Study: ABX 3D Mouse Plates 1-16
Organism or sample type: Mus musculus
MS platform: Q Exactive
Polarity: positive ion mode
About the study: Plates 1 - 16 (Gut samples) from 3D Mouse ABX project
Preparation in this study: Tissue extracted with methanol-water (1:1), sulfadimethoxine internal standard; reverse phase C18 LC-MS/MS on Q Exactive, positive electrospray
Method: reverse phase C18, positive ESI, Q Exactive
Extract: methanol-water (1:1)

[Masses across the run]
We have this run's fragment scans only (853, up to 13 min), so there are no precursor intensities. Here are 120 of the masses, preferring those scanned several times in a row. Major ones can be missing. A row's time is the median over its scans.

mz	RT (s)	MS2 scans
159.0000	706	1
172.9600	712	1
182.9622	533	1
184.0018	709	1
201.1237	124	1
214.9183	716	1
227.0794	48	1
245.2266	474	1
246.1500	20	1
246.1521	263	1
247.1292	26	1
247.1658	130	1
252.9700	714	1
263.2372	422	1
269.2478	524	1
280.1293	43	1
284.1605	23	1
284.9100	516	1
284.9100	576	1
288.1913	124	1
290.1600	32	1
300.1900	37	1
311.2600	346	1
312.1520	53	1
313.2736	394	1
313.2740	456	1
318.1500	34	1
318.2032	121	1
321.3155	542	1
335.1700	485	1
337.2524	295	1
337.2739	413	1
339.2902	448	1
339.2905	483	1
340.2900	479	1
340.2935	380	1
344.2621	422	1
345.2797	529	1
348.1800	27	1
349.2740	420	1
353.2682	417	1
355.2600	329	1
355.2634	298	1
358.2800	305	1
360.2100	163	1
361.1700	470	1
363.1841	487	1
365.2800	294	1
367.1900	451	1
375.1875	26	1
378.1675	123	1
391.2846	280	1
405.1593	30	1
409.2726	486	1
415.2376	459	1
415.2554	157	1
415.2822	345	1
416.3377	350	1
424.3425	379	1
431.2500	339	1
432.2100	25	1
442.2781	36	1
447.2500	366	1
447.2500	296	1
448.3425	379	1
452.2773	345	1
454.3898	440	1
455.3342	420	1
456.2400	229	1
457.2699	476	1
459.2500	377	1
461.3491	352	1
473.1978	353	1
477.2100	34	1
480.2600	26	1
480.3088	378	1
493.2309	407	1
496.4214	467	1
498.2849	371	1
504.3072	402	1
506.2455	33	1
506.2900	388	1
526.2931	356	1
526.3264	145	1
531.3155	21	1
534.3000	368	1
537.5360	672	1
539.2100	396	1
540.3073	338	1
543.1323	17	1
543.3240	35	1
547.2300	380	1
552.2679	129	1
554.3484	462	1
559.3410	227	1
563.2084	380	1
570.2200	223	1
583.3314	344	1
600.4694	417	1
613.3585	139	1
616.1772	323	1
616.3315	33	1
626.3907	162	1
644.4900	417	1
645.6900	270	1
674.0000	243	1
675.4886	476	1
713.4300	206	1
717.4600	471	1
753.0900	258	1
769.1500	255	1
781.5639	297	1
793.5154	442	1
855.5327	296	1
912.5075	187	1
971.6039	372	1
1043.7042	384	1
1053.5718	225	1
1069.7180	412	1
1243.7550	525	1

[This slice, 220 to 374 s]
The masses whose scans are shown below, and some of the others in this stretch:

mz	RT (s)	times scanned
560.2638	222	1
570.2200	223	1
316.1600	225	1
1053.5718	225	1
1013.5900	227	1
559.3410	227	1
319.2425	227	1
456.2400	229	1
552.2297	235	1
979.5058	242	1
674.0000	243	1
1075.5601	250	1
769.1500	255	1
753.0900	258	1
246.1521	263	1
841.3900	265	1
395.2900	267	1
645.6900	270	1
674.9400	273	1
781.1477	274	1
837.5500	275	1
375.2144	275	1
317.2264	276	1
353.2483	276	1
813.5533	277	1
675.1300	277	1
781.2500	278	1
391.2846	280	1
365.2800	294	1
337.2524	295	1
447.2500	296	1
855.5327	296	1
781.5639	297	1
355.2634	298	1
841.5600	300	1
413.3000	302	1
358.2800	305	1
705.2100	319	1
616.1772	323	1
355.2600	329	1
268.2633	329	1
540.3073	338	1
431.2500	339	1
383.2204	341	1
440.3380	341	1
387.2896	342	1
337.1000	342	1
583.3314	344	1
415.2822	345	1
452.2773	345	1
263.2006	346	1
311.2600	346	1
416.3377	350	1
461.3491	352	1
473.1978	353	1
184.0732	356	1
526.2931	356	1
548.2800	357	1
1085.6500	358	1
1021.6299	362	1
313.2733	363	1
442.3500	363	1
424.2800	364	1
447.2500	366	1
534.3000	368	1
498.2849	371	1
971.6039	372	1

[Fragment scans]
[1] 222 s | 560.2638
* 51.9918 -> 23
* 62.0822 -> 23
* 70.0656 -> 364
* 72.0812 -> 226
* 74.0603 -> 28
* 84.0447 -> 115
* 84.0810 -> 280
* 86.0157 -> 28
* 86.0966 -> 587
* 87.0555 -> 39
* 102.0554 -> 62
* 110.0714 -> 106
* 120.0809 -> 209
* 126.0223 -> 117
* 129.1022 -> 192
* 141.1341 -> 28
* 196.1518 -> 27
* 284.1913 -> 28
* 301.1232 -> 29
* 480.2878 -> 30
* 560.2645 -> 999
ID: Small ions: 120.0809 C8H10N+, 110.0714 C5H8N3+, 102.0554 C4H8NO2+, 87.0555 C3H7N2O+, 86.0966 C5H12N+, 84.0810 C5H10N+, 84.0447 C4H6NO+, 72.0812 C4H10N+, 70.0656 C4H8N+. Possible markers: 120.0809 (phenylalanine immonium), 110.0714 (histidine immonium), 86.0966 (leucine or isoleucine immonium). No confident formula. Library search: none.

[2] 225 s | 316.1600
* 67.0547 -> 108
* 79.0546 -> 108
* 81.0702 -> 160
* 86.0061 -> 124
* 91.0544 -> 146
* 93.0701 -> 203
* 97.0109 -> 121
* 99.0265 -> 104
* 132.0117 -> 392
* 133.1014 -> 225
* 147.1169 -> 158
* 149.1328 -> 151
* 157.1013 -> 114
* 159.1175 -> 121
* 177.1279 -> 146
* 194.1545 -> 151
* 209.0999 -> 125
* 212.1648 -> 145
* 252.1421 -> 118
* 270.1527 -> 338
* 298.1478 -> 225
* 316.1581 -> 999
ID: C15H26NO4S+; most likely C15H25NO4S as [M+H]+. No structure assigned. Class: Carboxylic acids and derivatives.
Peak assignments: 67.0547 C5H7+; 79.0546 C6H7+; 81.0702 C6H9+; 86.0061 C3H4NS+; 91.0544 C7H7+; 93.0701 C7H9+; 97.0109 C5H5S+; 99.0265 C5H7S+; 132.0117 C4H6NO2S+; 133.1014 C10H13+; 147.1169 C11H15+; 149.1328 C11H17+; 157.1013 C12H13+; 159.1175 C12H15+; 177.1279 C12H17O+; 194.1545 C12H20NO+; 209.0999 C12H17OS+; 212.1648 C12H22NO2+; 252.1421 C14H22NOS+; 270.1527 C14H24NO2S+; 298.1478 C15H24NO3S+; 316.1581 C15H26NO4S+ precursor
Candidates for C15H25NO4S [M+H]+, with the chance of each: O=C(O)CCCCCCC=CCCC1NC(C(=O)O)CS1 (in silico) (11%); something else (89%)

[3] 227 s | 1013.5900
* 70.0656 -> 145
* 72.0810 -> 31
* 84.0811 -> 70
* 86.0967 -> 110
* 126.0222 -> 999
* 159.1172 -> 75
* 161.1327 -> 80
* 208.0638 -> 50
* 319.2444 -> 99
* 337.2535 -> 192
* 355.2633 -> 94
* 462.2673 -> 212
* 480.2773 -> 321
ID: Small ions: 161.1327 C12H17+, 159.1172 C12H15+, 86.0967 C5H12N+, 84.0811 C5H10N+, 70.0656 C4H8N+. No confident formula. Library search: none.

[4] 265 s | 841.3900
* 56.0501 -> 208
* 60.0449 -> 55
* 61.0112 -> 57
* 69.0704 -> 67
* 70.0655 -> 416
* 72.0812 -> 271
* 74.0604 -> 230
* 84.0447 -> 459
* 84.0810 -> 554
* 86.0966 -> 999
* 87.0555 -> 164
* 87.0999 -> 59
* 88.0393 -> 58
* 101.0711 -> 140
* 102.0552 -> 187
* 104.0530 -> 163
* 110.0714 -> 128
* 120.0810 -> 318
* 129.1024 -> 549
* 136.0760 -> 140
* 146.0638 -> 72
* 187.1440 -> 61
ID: Small ions: 136.0760 C8H10NO+, 129.1024 C6H13N2O+, 120.0810 C8H10N+, 110.0714 C5H8N3+, 102.0552 C4H8NO2+, 101.0711 C4H9N2O+, 88.0393 C3H6NO2+, 87.0555 C3H7N2O+, 86.0966 C5H12N+, 84.0810 C5H10N+, 84.0447 C4H6NO+, 74.0604 C3H8NO+, 72.0812 C4H10N+, 70.0655 C4H8N+, 69.0704 C5H9+, 60.0449 C2H6NO+, 56.0501 C3H6N+. Possible markers: 120.0810 (phenylalanine immonium), 86.0966 (leucine or isoleucine immonium), 84.0810 (lysine or pipecolate immonium). No confident formula. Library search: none.

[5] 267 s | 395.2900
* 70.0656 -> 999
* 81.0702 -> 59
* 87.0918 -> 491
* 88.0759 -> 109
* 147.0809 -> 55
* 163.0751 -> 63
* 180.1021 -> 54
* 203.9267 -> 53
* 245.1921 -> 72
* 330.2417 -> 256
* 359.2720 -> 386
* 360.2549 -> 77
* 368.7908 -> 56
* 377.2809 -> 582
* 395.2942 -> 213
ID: C22H39N2O4+; most likely C22H38N2O4 as [M+H]+. No structure assigned.
Peak assignments: 70.0656 C4H8N+; 81.0702 C6H9+; 87.0918 C4H11N2+; 88.0759 C4H10NO+; 147.0809 C10H11O+; 163.0751 C10H11O2+; 180.1021 C10H14NO2+; 360.2549 C22H34NO3+; 377.2809 C22H37N2O3+; 395.2942 C22H39N2O4+ precursor

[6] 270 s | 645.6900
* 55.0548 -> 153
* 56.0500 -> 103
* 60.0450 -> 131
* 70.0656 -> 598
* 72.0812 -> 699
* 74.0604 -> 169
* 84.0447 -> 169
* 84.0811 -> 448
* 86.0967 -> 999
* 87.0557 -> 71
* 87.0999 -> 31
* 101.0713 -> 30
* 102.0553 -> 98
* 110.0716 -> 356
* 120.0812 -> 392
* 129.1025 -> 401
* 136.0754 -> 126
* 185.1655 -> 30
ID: Small ions: 129.1025 C6H13N2O+, 120.0812 C8H10N+, 110.0716 C5H8N3+, 102.0553 C4H8NO2+, 87.0557 C3H7N2O+, 86.0967 C5H12N+, 84.0811 C5H10N+, 84.0447 C4H6NO+, 74.0604 C3H8NO+, 72.0812 C4H10N+, 70.0656 C4H8N+, 60.0450 C2H6NO+, 56.0500 C3H6N+, 55.0548 C4H7+. Possible markers: 120.0812 (phenylalanine immonium), 110.0716 (histidine immonium), 86.0967 (leucine or isoleucine immonium). No confident formula. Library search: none.

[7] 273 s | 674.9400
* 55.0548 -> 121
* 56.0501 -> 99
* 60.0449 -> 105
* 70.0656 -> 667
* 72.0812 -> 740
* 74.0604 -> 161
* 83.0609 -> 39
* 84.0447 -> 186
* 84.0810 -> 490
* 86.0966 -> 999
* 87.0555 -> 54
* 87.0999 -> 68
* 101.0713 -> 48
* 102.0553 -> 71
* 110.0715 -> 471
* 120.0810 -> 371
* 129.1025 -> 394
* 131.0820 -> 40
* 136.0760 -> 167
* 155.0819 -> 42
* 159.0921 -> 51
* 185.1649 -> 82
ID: Small ions: 159.0921 C10H11N2+, 136.0760 C8H10NO+, 129.1025 C6H13N2O+, 120.0810 C8H10N+, 110.0715 C5H8N3+, 102.0553 C4H8NO2+, 87.0555 C3H7N2O+, 86.0966 C5H12N+, 84.0810 C5H10N+, 84.0447 C4H6NO+, 74.0604 C3H8NO+, 72.0812 C4H10N+, 70.0656 C4H8N+, 60.0449 C2H6NO+, 56.0501 C3H6N+, 55.0548 C4H7+. Possible markers: 136.0760 (tyrosine immonium), 120.0810 (phenylalanine immonium), 110.0715 (histidine immonium). No confident formula. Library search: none.

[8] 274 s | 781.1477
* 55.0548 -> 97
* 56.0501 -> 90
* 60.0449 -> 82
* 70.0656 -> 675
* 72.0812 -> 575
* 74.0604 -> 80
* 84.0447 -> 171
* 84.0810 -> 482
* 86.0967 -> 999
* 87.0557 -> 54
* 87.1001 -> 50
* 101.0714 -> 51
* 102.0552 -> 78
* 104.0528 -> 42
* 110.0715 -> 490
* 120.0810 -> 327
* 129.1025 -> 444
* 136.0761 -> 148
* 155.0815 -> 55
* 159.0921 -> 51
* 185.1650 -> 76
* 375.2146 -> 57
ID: Small ions: 159.0921 C10H11N2+, 136.0761 C8H10NO+, 129.1025 C6H13N2O+, 120.0810 C8H10N+, 110.0715 C5H8N3+, 102.0552 C4H8NO2+, 101.0714 C4H9N2O+, 87.0557 C3H7N2O+, 86.0967 C5H12N+, 84.0810 C5H10N+, 84.0447 C4H6NO+, 74.0604 C3H8NO+, 72.0812 C4H10N+, 70.0656 C4H8N+, 60.0449 C2H6NO+, 56.0501 C3H6N+, 55.0548 C4H7+. Possible markers: 120.0810 (phenylalanine immonium), 110.0715 (histidine immonium), 86.0967 (leucine or isoleucine immonium). No confident formula. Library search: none.

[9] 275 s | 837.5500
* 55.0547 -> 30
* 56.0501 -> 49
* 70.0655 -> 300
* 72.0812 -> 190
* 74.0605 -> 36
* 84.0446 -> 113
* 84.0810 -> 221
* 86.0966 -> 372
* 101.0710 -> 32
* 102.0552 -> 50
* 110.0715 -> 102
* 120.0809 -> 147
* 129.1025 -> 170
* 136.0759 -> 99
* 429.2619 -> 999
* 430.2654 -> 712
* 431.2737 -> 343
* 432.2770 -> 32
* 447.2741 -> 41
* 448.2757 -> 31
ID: Small ions: 136.0759 C8H10NO+, 129.1025 C6H13N2O+, 120.0809 C8H10N+, 110.0715 C5H8N3+, 86.0966 C5H12N+, 84.0810 C5H10N+, 84.0446 C4H6NO+, 72.0812 C4H10N+, 70.0655 C4H8N+. Possible markers: 86.0966 (leucine or isoleucine immonium), 84.0810 (lysine or pipecolate immonium), 70.0655 (proline immonium). No confident formula. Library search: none.

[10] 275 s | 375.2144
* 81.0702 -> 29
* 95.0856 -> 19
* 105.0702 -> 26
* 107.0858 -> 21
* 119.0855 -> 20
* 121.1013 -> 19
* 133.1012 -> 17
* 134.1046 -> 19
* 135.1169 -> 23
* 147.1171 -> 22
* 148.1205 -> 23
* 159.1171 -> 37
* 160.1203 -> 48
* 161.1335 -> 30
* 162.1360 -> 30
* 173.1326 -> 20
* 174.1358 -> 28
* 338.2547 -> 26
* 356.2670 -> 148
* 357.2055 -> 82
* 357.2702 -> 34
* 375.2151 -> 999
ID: C20H32NaO5+; most likely C20H32O5 as [M+Na]+. No structure assigned.

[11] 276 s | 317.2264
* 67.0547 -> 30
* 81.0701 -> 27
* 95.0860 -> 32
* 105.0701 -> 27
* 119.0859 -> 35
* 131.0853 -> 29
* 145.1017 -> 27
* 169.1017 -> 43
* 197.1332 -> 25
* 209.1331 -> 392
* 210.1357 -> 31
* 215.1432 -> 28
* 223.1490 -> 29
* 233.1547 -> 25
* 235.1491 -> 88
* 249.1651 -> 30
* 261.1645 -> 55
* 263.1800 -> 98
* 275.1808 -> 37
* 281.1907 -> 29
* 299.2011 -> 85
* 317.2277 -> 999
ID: Best ion formula, uncertain: C24H29+.
Peak assignments: 67.0547 C5H7+; 81.0701 C6H9+; 95.0860 C7H11+; 105.0701 C8H9+; 119.0859 C9H11+; 131.0853 C10H11+; 145.1017 C11H13+; 169.1017 C13H13+; 197.1332 C15H17+; 209.1331 C16H17+; 223.1490 C17H19+; 235.1491 C18H19+; 249.1651 C19H21+; 261.1645 C20H21+; 263.1800 C20H23+; 275.1808 C21H23+; 317.2277 C24H29+ precursor

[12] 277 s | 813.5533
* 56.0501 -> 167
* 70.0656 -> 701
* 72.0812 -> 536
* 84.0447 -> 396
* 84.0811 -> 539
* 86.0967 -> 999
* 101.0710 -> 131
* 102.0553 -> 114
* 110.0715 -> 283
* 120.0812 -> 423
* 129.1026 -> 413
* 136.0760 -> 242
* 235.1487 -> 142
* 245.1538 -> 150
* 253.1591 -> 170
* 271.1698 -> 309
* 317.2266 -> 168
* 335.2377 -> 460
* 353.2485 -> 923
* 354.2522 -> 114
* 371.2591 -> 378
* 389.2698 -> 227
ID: Small ions: 136.0760 C8H10NO+, 129.1026 C6H13N2O+, 120.0812 C8H10N+, 110.0715 C5H8N3+, 102.0553 C4H8NO2+, 101.0710 C4H9N2O+, 86.0967 C5H12N+, 84.0811 C5H10N+, 84.0447 C4H6NO+, 72.0812 C4H10N+, 70.0656 C4H8N+, 56.0501 C3H6N+. Possible markers: 136.0760 (tyrosine immonium), 120.0812 (phenylalanine immonium), 110.0715 (histidine immonium). No confident formula. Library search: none.

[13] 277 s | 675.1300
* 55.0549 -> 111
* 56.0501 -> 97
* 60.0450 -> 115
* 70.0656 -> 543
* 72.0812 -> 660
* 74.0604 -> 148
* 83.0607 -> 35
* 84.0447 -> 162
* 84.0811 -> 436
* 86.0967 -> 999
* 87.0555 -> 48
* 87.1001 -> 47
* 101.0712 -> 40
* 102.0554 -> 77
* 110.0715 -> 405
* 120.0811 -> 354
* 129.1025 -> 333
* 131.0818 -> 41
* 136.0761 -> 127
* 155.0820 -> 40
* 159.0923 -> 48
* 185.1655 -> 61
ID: Small ions: 136.0761 C8H10NO+, 129.1025 C6H13N2O+, 120.0811 C8H10N+, 110.0715 C5H8N3+, 102.0554 C4H8NO2+, 86.0967 C5H12N+, 84.0811 C5H10N+, 84.0447 C4H6NO+, 74.0604 C3H8NO+, 72.0812 C4H10N+, 70.0656 C4H8N+, 60.0450 C2H6NO+, 56.0501 C3H6N+, 55.0549 C4H7+. Possible markers: 120.0811 (phenylalanine immonium), 110.0715 (histidine immonium), 86.0967 (leucine or isoleucine immonium). No confident formula. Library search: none.

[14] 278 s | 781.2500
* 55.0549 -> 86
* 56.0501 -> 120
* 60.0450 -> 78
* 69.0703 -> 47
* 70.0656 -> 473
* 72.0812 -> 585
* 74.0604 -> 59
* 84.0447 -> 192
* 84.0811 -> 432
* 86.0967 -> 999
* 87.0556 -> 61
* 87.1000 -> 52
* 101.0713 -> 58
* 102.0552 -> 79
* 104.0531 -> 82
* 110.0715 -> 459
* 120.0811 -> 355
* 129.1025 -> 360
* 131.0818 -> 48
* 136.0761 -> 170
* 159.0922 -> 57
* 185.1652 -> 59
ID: Small ions: 159.0922 C10H11N2+, 136.0761 C8H10NO+, 129.1025 C6H13N2O+, 120.0811 C8H10N+, 110.0715 C5H8N3+, 102.0552 C4H8NO2+, 101.0713 C4H9N2O+, 87.0556 C3H7N2O+, 86.0967 C5H12N+, 84.0811 C5H10N+, 84.0447 C4H6NO+, 74.0604 C3H8NO+, 72.0812 C4H10N+, 70.0656 C4H8N+, 60.0450 C2H6NO+, 56.0501 C3H6N+, 55.0549 C4H7+. Possible markers: 136.0761 (tyrosine immonium), 120.0811 (phenylalanine immonium), 110.0715 (histidine immonium). No confident formula. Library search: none.

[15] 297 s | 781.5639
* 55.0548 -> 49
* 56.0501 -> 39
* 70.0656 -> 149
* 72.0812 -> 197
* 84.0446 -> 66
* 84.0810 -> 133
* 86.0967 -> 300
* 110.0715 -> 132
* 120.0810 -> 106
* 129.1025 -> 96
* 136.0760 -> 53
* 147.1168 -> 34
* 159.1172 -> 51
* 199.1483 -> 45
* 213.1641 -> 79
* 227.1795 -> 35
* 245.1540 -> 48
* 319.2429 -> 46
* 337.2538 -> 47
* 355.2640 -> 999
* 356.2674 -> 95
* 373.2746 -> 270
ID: Small ions: 159.1172 C12H15+, 136.0760 C8H10NO+, 129.1025 C6H13N2O+, 120.0810 C8H10N+, 110.0715 C5H8N3+, 86.0967 C5H12N+, 84.0810 C5H10N+, 84.0446 C4H6NO+, 72.0812 C4H10N+, 70.0656 C4H8N+. Possible markers: 86.0967 (leucine or isoleucine immonium). No confident formula. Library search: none.

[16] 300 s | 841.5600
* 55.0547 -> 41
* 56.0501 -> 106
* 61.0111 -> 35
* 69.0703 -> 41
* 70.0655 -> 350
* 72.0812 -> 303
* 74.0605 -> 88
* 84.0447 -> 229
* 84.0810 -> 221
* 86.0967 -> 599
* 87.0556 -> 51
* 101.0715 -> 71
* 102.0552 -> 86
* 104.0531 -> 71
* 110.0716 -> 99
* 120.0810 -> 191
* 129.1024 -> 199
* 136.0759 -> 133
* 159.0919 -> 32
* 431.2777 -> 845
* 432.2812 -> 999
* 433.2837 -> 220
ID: Small ions: 136.0759 C8H10NO+, 129.1024 C6H13N2O+, 120.0810 C8H10N+, 110.0716 C5H8N3+, 102.0552 C4H8NO2+, 101.0715 C4H9N2O+, 87.0556 C3H7N2O+, 86.0967 C5H12N+, 84.0810 C5H10N+, 84.0447 C4H6NO+, 74.0605 C3H8NO+, 72.0812 C4H10N+, 70.0655 C4H8N+, 56.0501 C3H6N+. Possible markers: 120.0810 (phenylalanine immonium), 86.0967 (leucine or isoleucine immonium), 84.0810 (lysine or pipecolate immonium). No confident formula. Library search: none.

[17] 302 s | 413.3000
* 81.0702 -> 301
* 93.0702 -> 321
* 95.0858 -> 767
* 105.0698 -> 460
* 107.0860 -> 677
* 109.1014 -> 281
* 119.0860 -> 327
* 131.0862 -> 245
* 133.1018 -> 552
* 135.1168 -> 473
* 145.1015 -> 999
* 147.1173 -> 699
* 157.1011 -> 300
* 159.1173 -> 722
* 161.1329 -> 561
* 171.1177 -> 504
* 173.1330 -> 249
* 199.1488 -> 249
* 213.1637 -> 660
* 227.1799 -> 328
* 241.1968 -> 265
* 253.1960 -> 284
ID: Small ions: 173.1330 C13H17+, 171.1177 C13H15+, 161.1329 C12H17+, 159.1173 C12H15+, 157.1011 C12H13+, 147.1173 C11H15+, 145.1015 C11H13+, 135.1168 C10H15+, 133.1018 C10H13+, 131.0862 C10H11+, 119.0860 C9H11+, 109.1014 C8H13+, 107.0860 C8H11+, 105.0698 C8H9+, 95.0858 C7H11+, 93.0702 C7H9+, 81.0702 C6H9+. Tentative formulas, best first: C22H41N2O5+, score 0.20. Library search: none.

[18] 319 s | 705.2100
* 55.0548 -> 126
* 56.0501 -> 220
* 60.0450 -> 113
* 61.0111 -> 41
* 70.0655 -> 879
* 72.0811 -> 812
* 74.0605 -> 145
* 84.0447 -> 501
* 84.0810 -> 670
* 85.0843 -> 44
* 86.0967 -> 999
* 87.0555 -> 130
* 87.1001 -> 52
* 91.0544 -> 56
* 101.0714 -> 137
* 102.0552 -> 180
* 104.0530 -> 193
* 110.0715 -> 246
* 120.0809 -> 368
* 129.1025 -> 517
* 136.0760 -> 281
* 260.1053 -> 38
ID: Small ions: 136.0760 C8H10NO+, 129.1025 C6H13N2O+, 120.0809 C8H10N+, 110.0715 C5H8N3+, 102.0552 C4H8NO2+, 101.0714 C4H9N2O+, 91.0544 C7H7+, 87.0555 C3H7N2O+, 86.0967 C5H12N+, 84.0810 C5H10N+, 84.0447 C4H6NO+, 74.0605 C3H8NO+, 72.0811 C4H10N+, 70.0655 C4H8N+, 60.0450 C2H6NO+, 56.0501 C3H6N+, 55.0548 C4H7+. Possible markers: 136.0760 (tyrosine immonium), 120.0809 (phenylalanine immonium), 110.0715 (histidine immonium). Tentative formulas, best first: C27H37N4O18+, score 0.27. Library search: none.

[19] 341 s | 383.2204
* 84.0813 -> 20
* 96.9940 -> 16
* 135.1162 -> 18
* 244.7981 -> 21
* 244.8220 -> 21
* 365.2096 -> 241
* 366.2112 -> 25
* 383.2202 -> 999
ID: Best ion formula, uncertain: C22H32NaO4+.
Peak assignments: 135.1162 C10H15+; 365.2096 C22H30NaO3+; 383.2202 C22H32NaO4+ precursor

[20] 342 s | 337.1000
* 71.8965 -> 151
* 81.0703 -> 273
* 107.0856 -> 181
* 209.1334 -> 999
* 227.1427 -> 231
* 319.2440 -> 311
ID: Small ions: 107.0856 C8H11+, 81.0703 C6H9+. No confident formula. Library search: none.

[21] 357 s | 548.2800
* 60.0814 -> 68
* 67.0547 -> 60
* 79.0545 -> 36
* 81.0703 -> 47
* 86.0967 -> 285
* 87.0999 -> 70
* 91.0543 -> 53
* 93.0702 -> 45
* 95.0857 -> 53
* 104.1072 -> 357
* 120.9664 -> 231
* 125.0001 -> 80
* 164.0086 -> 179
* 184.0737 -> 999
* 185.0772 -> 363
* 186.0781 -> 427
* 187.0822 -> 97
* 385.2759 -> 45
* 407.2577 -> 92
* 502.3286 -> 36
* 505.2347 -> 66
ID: Small ions: 104.1072 C5H14NO+, 95.0857 C7H11+, 91.0543 C7H7+, 86.0967 C5H12N+, 67.0547 C5H7+, 60.0814 C3H10N+. Possible markers: 104.1072 (choline). No confident formula. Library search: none.

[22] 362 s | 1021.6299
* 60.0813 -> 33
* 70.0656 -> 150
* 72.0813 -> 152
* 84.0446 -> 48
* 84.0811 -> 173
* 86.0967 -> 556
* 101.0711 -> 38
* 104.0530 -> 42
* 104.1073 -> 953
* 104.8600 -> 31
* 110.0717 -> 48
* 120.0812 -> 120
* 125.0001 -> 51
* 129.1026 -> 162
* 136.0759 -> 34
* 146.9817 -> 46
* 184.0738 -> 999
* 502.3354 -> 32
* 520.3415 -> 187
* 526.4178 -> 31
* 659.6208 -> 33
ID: Small ions: 129.1026 C6H13N2O+, 120.0812 C8H10N+, 104.1073 C5H14NO+, 86.0967 C5H12N+, 84.0811 C5H10N+, 72.0813 C4H10N+, 70.0656 C4H8N+. Possible markers: 104.1073 (choline), 84.0811 (lysine or pipecolate immonium). No confident formula. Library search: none.

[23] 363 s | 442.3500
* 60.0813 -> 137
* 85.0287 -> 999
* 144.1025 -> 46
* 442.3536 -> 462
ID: Small ions: 85.0287 C4H5O2+, 60.0813 C3H10N+. Possible markers: 85.0287 (the acylcarnitine marker). No confident formula. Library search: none.

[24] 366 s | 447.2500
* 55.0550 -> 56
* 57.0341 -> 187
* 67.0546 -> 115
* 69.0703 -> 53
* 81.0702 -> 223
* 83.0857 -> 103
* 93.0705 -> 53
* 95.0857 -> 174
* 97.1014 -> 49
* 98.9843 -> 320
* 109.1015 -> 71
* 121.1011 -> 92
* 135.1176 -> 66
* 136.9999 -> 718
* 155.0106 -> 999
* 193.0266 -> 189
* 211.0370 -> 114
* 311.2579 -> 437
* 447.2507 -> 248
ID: Best ion formula, uncertain: C22H40O7P+. This scan alone may not settle the call.
Peak assignments: 55.0550 C4H7+; 57.0341 C3H5O+; 67.0546 C5H7+; 69.0703 C5H9+; 81.0702 C6H9+; 83.0857 C6H11+; 93.0705 C7H9+; 95.0857 C7H11+; 97.1014 C7H13+; 98.9843 H4O4P+; 109.1015 C8H13+; 121.1011 C9H13+; 135.1176 C10H15+; 136.9999 C3H6O4P+; 155.0106 C3H8O5P+; 193.0266 C6H10O5P+; 211.0370 C6H12O6P+; 311.2579 C19H35O3+; 447.2507 C22H40O7P+ precursor

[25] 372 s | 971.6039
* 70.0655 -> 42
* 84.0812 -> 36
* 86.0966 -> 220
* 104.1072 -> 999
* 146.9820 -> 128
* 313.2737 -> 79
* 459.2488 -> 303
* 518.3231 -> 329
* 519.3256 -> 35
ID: Small ions: 104.1072 C5H14NO+, 86.0966 C5H12N+. Possible markers: 104.1072 (choline). No confident formula. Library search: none.

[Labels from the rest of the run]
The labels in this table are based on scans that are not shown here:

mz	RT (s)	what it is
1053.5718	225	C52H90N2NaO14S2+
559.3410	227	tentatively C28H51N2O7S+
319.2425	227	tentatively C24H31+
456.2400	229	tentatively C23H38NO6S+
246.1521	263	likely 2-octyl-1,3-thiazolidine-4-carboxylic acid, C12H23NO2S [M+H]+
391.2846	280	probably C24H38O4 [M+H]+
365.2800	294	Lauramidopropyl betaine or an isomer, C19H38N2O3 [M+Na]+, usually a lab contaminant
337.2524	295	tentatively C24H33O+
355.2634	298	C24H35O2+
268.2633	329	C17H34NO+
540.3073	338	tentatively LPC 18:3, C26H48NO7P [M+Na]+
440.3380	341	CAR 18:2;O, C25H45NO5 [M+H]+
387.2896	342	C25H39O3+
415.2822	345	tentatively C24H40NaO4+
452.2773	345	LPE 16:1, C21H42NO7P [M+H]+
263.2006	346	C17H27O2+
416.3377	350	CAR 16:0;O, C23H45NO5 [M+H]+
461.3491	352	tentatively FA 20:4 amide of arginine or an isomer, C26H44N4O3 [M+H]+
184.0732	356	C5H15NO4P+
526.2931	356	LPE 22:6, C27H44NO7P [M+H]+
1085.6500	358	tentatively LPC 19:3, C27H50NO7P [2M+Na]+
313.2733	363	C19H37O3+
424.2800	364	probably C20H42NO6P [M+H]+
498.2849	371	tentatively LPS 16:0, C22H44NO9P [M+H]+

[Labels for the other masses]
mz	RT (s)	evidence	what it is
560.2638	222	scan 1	unassigned
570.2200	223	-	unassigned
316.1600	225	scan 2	probably C15H25NO4S [M+H]+
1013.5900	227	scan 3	unassigned
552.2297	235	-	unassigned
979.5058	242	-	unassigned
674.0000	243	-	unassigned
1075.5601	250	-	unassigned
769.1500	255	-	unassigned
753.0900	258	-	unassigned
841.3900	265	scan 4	unassigned
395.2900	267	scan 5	probably C22H38N2O4 [M+H]+
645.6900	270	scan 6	unassigned
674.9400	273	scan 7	unassigned
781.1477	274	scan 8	unassigned
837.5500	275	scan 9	unassigned
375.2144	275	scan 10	probably C20H32O5 [M+Na]+
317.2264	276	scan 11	tentatively C24H29+
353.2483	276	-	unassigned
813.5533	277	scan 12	unassigned
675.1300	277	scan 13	unassigned
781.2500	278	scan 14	unassigned
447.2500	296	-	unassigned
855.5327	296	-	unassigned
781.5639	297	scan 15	unassigned
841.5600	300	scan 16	unassigned
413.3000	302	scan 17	unassigned
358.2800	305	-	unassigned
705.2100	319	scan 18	unassigned
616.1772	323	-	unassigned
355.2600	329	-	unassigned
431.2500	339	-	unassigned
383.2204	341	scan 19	tentatively C22H32NaO4+
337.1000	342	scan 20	unassigned
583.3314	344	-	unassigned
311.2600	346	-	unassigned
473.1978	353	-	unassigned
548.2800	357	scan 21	unassigned
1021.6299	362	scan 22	unassigned
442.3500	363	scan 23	unassigned
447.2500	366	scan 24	tentatively C22H40O7P+
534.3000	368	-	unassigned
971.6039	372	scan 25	unassigned